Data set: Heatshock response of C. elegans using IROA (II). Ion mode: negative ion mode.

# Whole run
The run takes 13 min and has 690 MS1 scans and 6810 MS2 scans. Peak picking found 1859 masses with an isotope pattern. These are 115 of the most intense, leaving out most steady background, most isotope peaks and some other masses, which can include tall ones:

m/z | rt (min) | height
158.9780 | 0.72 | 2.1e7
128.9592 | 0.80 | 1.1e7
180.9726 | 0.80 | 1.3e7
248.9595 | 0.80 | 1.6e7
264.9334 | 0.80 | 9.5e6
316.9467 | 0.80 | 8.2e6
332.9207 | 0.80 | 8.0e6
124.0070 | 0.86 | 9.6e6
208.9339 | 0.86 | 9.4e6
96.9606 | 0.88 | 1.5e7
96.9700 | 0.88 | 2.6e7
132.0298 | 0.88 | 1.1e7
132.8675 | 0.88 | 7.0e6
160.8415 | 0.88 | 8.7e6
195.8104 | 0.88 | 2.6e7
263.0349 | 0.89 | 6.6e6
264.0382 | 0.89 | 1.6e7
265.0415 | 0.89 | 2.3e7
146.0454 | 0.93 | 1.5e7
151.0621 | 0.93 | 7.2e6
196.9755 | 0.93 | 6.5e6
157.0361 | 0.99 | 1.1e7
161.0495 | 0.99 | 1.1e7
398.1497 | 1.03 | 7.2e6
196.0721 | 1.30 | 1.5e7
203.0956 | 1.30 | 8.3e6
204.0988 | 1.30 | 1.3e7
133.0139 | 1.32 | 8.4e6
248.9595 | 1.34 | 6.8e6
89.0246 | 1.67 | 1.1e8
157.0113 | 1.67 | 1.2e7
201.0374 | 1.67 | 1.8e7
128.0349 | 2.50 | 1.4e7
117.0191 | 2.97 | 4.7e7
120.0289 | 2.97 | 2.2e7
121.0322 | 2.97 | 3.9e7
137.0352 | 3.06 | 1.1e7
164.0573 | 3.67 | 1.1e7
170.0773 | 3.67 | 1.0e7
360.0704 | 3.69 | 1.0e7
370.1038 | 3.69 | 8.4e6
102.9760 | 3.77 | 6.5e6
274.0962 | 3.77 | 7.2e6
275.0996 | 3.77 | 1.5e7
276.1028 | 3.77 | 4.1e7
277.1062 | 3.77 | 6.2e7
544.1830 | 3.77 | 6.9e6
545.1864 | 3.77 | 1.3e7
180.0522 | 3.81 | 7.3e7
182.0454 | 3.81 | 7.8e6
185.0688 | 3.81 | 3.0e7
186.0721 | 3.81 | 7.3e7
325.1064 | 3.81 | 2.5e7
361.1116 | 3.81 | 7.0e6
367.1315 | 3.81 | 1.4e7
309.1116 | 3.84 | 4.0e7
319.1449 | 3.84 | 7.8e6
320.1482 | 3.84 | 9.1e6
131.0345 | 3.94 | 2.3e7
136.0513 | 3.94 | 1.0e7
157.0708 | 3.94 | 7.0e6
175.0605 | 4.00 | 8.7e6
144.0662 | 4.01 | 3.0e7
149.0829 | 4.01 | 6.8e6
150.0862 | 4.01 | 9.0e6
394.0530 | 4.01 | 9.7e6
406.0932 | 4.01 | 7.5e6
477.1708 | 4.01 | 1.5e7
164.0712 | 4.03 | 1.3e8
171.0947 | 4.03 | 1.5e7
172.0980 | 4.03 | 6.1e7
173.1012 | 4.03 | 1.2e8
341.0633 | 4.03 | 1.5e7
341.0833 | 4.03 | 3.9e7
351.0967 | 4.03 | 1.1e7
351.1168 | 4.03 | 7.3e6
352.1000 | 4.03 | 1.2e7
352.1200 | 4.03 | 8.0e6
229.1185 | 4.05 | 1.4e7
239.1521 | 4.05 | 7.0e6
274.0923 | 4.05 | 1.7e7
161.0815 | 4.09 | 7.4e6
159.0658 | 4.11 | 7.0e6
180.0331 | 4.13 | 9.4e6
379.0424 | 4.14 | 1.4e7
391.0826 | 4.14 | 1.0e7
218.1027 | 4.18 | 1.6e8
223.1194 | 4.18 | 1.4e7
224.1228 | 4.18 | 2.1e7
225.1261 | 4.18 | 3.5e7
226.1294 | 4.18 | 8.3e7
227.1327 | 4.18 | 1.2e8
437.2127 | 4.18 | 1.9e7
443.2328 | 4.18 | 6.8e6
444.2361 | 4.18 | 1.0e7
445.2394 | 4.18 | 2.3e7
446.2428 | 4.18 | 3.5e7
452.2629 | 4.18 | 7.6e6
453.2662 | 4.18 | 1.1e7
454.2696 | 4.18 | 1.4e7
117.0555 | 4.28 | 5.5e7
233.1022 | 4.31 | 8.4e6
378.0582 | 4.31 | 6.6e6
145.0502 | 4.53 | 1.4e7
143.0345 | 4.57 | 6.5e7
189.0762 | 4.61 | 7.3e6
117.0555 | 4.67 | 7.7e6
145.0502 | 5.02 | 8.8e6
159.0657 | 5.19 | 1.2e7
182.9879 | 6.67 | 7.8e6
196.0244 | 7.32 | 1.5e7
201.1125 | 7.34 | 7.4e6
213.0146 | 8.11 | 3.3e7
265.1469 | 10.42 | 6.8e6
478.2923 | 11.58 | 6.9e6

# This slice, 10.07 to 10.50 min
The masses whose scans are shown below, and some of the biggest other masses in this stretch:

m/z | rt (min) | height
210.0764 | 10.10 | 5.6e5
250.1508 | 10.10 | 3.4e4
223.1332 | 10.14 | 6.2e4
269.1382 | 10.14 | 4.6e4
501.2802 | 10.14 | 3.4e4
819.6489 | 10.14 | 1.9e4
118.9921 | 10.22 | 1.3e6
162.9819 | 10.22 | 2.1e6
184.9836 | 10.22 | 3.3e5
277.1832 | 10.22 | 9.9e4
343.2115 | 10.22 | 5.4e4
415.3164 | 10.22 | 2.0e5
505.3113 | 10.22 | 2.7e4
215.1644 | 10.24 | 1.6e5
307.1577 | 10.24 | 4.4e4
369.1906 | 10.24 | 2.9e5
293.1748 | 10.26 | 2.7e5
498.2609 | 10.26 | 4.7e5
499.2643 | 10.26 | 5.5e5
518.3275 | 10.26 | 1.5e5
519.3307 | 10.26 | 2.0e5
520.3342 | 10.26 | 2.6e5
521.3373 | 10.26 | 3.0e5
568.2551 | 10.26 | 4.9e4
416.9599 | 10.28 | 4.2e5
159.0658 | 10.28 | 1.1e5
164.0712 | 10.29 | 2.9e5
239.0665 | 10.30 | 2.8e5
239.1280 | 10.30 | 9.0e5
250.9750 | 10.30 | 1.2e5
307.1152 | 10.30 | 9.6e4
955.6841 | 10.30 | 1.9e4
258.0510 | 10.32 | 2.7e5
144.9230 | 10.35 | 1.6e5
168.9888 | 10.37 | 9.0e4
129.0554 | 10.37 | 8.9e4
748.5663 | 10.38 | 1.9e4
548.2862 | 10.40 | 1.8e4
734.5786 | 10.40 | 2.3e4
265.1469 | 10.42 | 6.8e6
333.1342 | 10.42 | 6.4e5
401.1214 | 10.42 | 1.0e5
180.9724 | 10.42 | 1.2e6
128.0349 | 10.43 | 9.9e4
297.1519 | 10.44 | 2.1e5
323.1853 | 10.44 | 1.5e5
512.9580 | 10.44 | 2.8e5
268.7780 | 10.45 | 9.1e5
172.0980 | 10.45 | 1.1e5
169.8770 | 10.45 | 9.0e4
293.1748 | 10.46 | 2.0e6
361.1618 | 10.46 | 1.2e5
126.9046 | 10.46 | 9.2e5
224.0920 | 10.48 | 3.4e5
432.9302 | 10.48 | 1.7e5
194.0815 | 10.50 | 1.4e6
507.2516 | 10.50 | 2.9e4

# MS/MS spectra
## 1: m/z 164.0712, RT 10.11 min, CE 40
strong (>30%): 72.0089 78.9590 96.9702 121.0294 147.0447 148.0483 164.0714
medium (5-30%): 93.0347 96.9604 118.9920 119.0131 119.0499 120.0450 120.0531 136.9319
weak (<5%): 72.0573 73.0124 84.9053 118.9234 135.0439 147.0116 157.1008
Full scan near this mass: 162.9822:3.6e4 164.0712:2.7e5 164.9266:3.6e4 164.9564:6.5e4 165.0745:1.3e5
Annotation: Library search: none. No confident formula. Neutral losses: NH3 to 147.0447, CH3NO to 119.0499.

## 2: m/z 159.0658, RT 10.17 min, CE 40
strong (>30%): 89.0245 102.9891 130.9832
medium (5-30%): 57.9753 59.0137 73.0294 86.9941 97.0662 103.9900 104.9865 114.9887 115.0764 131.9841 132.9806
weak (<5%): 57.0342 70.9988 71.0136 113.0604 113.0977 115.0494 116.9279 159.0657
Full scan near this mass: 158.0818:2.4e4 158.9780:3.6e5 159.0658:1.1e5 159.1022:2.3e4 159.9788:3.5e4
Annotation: Tentative composition C7H11O4-. Some main peaks are unassigned, so the spectrum may be mixed. The spectrum may be mixed.

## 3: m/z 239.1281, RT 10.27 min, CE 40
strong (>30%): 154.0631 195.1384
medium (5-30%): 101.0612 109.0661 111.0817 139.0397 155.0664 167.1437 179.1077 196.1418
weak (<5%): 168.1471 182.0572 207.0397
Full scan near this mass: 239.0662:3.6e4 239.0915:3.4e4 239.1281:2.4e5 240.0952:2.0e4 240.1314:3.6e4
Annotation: The ion is C13H19O4-.
Assigned peaks:
  101.0612 C5H9O2- (C8H10O2 lost)
  109.0661 C7H9O- (C6H10O3 lost)
  111.0817 C7H11O- (C6H8O3 lost)
  139.0397 C7H7O3- (C6H12O lost)
  154.0631 C8H10O3-•
  167.1437 C11H19O- (C2O3 lost)
  179.1077 C11H15O2- (C2H4O2 lost)
  195.1384 C12H19O2- (CO2 lost)

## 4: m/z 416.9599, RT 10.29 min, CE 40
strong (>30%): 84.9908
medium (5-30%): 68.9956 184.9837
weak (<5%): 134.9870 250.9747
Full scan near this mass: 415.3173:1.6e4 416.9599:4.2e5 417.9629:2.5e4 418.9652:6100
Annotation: Likely salt cluster ion: C7H10O13Na5-.

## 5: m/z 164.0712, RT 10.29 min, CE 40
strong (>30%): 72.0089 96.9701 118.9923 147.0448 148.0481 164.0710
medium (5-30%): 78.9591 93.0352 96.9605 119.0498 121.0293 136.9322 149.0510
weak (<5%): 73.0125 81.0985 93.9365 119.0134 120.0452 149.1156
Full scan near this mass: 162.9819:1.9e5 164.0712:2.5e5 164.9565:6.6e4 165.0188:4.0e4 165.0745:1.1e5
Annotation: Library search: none. No confident formula. Neutral losses: NH3 to 147.0448.

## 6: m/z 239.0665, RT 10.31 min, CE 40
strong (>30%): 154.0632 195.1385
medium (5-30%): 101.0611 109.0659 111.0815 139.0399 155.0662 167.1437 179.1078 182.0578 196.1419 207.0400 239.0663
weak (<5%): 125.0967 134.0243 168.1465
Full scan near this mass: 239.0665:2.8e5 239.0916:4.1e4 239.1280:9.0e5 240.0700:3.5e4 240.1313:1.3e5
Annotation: The ion is C10H11N2O5-. Some main peaks are unassigned, so the spectrum may be mixed. The spectrum may be mixed.

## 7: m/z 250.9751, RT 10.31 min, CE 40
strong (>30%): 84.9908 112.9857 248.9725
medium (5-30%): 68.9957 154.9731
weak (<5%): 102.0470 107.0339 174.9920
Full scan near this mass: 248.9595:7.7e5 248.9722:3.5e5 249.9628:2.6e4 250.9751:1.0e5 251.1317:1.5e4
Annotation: [M-H+HCOONa]- of C3H2F6O2, probably 1,1,1,3,3,3-hexafluoropropane-2,2-diol, OC(O)(C(F)(F)F)C(F)(F)F. This ion alone may not settle the call.
Assigned peaks:
  154.9731 C2F4NaO2- (C2H2F2O2 lost)

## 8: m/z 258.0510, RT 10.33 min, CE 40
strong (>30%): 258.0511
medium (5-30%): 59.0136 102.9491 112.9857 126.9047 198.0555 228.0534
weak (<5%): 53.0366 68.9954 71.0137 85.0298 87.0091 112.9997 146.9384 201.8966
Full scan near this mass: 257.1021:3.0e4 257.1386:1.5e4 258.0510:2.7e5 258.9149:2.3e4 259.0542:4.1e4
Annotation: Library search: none. No confident formula.

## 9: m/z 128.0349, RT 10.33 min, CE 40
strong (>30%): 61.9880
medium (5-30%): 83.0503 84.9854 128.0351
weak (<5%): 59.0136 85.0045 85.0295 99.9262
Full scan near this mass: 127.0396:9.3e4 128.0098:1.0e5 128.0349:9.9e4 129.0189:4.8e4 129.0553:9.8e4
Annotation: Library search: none. No confident formula. The spectrum may be mixed.

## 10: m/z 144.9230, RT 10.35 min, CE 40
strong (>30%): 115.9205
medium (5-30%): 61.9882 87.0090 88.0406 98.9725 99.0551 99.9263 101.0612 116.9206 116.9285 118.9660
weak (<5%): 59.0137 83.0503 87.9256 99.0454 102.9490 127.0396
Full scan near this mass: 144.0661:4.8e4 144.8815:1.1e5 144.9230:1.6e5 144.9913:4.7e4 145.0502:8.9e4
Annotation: Likely iron adduct ion: FeC2HO4-. The spectrum may be mixed.

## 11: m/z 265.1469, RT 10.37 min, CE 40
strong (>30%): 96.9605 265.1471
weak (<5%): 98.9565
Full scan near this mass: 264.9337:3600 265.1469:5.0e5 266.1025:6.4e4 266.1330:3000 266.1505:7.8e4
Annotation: Ion C12H25O4S-, likely [M-H]- of C12H26O4S; structure open.
Ranked candidates for C12H26O4S [M-H]-:
  Dodecyl sulfate, CCCCCCCCCCCCOS(=O)(=O)O: 0.15
  not listed: 0.85
Assigned peaks:
  96.9605 HO4S- (C12H24 lost)
  265.1471 C12H25O4S- (precursor)

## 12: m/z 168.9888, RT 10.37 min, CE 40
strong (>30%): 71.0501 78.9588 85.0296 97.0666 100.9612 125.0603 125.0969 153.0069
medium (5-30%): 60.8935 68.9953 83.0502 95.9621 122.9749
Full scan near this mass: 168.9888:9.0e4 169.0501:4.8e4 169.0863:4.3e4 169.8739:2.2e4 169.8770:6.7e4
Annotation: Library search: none. No confident formula. The spectrum may be mixed.

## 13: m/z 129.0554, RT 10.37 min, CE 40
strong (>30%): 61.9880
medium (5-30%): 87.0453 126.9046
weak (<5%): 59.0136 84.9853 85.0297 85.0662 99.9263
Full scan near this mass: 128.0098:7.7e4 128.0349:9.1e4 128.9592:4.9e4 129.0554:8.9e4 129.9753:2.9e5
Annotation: The ion is C6H9O3-. Some main peaks are unassigned, so the spectrum may be mixed. The spectrum may be mixed.

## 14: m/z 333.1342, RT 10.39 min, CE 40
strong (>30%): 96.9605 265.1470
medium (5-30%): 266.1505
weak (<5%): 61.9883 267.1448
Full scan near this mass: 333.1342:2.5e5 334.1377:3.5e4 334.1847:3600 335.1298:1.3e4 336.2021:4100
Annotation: Appears at about the same time as scan 11, and the two masses fit one molecule, C12H26O4S, as [M-H]- there and [M-H+HCOONa]- here. That would make the ion C13H26NaO6S-.
Assigned peaks:
  96.9605 HO4S-
  265.1470 C12H25O4S- (CHNaO2 lost)

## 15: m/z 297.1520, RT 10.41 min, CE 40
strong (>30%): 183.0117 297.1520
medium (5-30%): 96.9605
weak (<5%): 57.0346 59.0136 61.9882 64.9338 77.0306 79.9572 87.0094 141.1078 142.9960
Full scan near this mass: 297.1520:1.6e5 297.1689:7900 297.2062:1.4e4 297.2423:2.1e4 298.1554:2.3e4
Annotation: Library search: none. Formula candidates: C16H25O3S- 0.91. Top candidate: [M-H]- of C16H26O3S. Assuming C16H25O3S-: fragments: 183.0117 C8H7O3S-, 87.0094 C3H3O3-, 59.0136 C2H3O2-, 57.0346 C3H5O-.

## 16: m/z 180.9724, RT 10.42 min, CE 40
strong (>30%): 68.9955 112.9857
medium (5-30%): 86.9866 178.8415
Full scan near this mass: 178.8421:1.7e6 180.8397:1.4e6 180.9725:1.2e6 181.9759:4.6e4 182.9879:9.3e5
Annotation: [M-H+HCOONa]- of C2HF3O2, probably Trifluoroacetic acid, O=C(O)C(F)(F)F. Likely class: Carboxylic acids and derivatives. This ion alone may not settle the call. The spectrum may be mixed.
Assigned peaks:
  68.9955 CF3- (C2HNaO4 lost)
  86.9866 CHFNaO2- (C2F2O2 lost)
  112.9857 C2F3O2- (CHNaO2 lost)

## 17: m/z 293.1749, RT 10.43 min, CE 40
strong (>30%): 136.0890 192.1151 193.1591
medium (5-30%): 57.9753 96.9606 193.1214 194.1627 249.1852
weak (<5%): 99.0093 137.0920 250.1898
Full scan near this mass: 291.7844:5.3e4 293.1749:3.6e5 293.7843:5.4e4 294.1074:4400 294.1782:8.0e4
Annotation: The ion is C17H25O4-.
Assigned peaks:
  99.0093 C4H3O3- (C13H22O lost)
  136.0890 C9H12O-•
  192.1151 C12H16O2-•
  193.1591 C13H21O- (C4H4O3 lost)
  249.1852 C16H25O2- (CO2 lost)

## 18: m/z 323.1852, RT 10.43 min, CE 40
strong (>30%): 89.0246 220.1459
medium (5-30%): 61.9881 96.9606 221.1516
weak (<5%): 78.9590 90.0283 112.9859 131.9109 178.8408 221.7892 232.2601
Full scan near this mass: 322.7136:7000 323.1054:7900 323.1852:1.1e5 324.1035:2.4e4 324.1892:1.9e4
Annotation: Tentative composition C18H27O5-.
Assigned peaks:
  89.0246 C3H5O3-
  220.1459 C14H20O2-•

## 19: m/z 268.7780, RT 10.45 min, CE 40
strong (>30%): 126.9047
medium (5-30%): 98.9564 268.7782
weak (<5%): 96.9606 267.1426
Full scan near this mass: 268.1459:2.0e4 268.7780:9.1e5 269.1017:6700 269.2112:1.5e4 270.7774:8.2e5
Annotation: Likely inorganic or metal-containing ion.

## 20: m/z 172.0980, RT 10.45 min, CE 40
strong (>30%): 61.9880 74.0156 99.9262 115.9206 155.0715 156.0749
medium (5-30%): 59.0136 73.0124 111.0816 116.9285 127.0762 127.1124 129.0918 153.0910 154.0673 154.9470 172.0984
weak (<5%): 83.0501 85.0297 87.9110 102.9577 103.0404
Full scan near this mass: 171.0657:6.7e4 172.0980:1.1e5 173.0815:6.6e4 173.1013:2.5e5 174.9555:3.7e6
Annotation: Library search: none. No confident formula. Neutral losses: NH3 to 155.0715, CH3NO to 127.0762.

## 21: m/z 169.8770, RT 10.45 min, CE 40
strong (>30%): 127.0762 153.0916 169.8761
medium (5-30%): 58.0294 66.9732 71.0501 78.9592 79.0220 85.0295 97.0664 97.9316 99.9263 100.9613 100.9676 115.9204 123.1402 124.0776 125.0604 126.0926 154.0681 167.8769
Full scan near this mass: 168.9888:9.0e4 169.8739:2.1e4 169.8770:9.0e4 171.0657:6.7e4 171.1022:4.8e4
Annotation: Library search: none. No confident formula. The spectrum may be mixed.

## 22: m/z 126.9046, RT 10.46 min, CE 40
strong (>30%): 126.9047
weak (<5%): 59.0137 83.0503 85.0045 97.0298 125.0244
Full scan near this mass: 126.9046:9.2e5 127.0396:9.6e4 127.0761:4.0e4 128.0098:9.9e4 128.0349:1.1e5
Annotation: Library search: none. No confident formula.

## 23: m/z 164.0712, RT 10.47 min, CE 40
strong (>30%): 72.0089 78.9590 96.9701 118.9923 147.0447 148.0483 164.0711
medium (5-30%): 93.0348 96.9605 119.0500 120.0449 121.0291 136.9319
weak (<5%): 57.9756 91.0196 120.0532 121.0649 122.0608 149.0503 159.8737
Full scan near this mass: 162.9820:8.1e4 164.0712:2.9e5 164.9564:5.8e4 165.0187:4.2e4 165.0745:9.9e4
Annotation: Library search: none. No confident formula. Neutral losses: NH3 to 147.0447, CH3NO to 119.0500.

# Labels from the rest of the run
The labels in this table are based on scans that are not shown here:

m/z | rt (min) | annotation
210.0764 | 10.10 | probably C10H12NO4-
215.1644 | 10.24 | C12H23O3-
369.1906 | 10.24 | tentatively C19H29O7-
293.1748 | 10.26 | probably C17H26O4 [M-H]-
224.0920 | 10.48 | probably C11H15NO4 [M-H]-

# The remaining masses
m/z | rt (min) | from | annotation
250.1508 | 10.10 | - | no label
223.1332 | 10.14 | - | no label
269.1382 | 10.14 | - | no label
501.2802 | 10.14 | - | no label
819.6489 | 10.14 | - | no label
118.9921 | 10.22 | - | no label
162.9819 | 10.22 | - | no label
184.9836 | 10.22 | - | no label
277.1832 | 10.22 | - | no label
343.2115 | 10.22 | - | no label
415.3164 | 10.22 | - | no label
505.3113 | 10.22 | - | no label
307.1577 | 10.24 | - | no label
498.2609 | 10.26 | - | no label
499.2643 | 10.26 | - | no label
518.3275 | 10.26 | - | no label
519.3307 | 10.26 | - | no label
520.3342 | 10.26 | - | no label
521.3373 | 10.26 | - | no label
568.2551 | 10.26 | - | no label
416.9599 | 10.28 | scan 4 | probably a salt cluster ion
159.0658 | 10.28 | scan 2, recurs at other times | tentatively C7H11O4- (the spectrum may be mixed) (perhaps background, or a peak's tail)
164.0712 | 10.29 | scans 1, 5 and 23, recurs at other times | no label (perhaps background, or a peak's tail)
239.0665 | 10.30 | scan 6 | probably C10H11N2O5- (the spectrum may be mixed)
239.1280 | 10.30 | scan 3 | C13H19O4-
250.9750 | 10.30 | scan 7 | likely 1,1,1,3,3,3-hexafluoropropane-2,2-diol, C3H2F6O2 [M-H+HCOONa]-, usually a lab contaminant
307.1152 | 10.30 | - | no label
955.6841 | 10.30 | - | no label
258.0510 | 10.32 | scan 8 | no label
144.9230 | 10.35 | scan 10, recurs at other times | probably an iron adduct ion (perhaps background, or a peak's tail)
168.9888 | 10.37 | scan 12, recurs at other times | no label (perhaps background, or a peak's tail)
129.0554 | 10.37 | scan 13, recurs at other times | probably C6H9O3- (the spectrum may be mixed) (perhaps background, or a peak's tail)
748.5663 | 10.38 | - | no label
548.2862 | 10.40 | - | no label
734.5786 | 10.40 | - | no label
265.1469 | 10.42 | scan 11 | probably C12H26O4S [M-H]-
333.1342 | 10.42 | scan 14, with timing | probably [M-H+HCOONa]- of the molecule that gives 265.1469 (C12H26O4S)
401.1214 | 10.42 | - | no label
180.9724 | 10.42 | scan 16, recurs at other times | likely Trifluoroacetic acid, C2HF3O2 [M-H+HCOONa]- (the spectrum may be mixed), usually a lab contaminant (perhaps background, or a peak's tail)
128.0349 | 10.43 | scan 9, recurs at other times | no label (perhaps background, or a peak's tail)
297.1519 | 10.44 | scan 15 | no label
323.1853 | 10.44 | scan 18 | tentatively C18H27O5-
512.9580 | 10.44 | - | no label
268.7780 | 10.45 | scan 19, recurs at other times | probably an inorganic or metal-containing ion (perhaps background, or a peak's tail)
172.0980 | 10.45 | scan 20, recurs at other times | no label (perhaps background, or a peak's tail)
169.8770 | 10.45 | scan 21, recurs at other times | no label (perhaps background, or a peak's tail)
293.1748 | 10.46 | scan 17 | C17H25O4-
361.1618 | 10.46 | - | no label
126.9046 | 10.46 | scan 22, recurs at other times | no label (perhaps background, or a peak's tail)
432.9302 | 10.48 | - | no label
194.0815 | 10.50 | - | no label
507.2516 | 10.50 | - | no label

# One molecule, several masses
- At 10.42 min, 2 masses probably come from one molecule, C12H26O4S: 265.1469 [M-H]- and 333.1342 [M-H+HCOONa]-.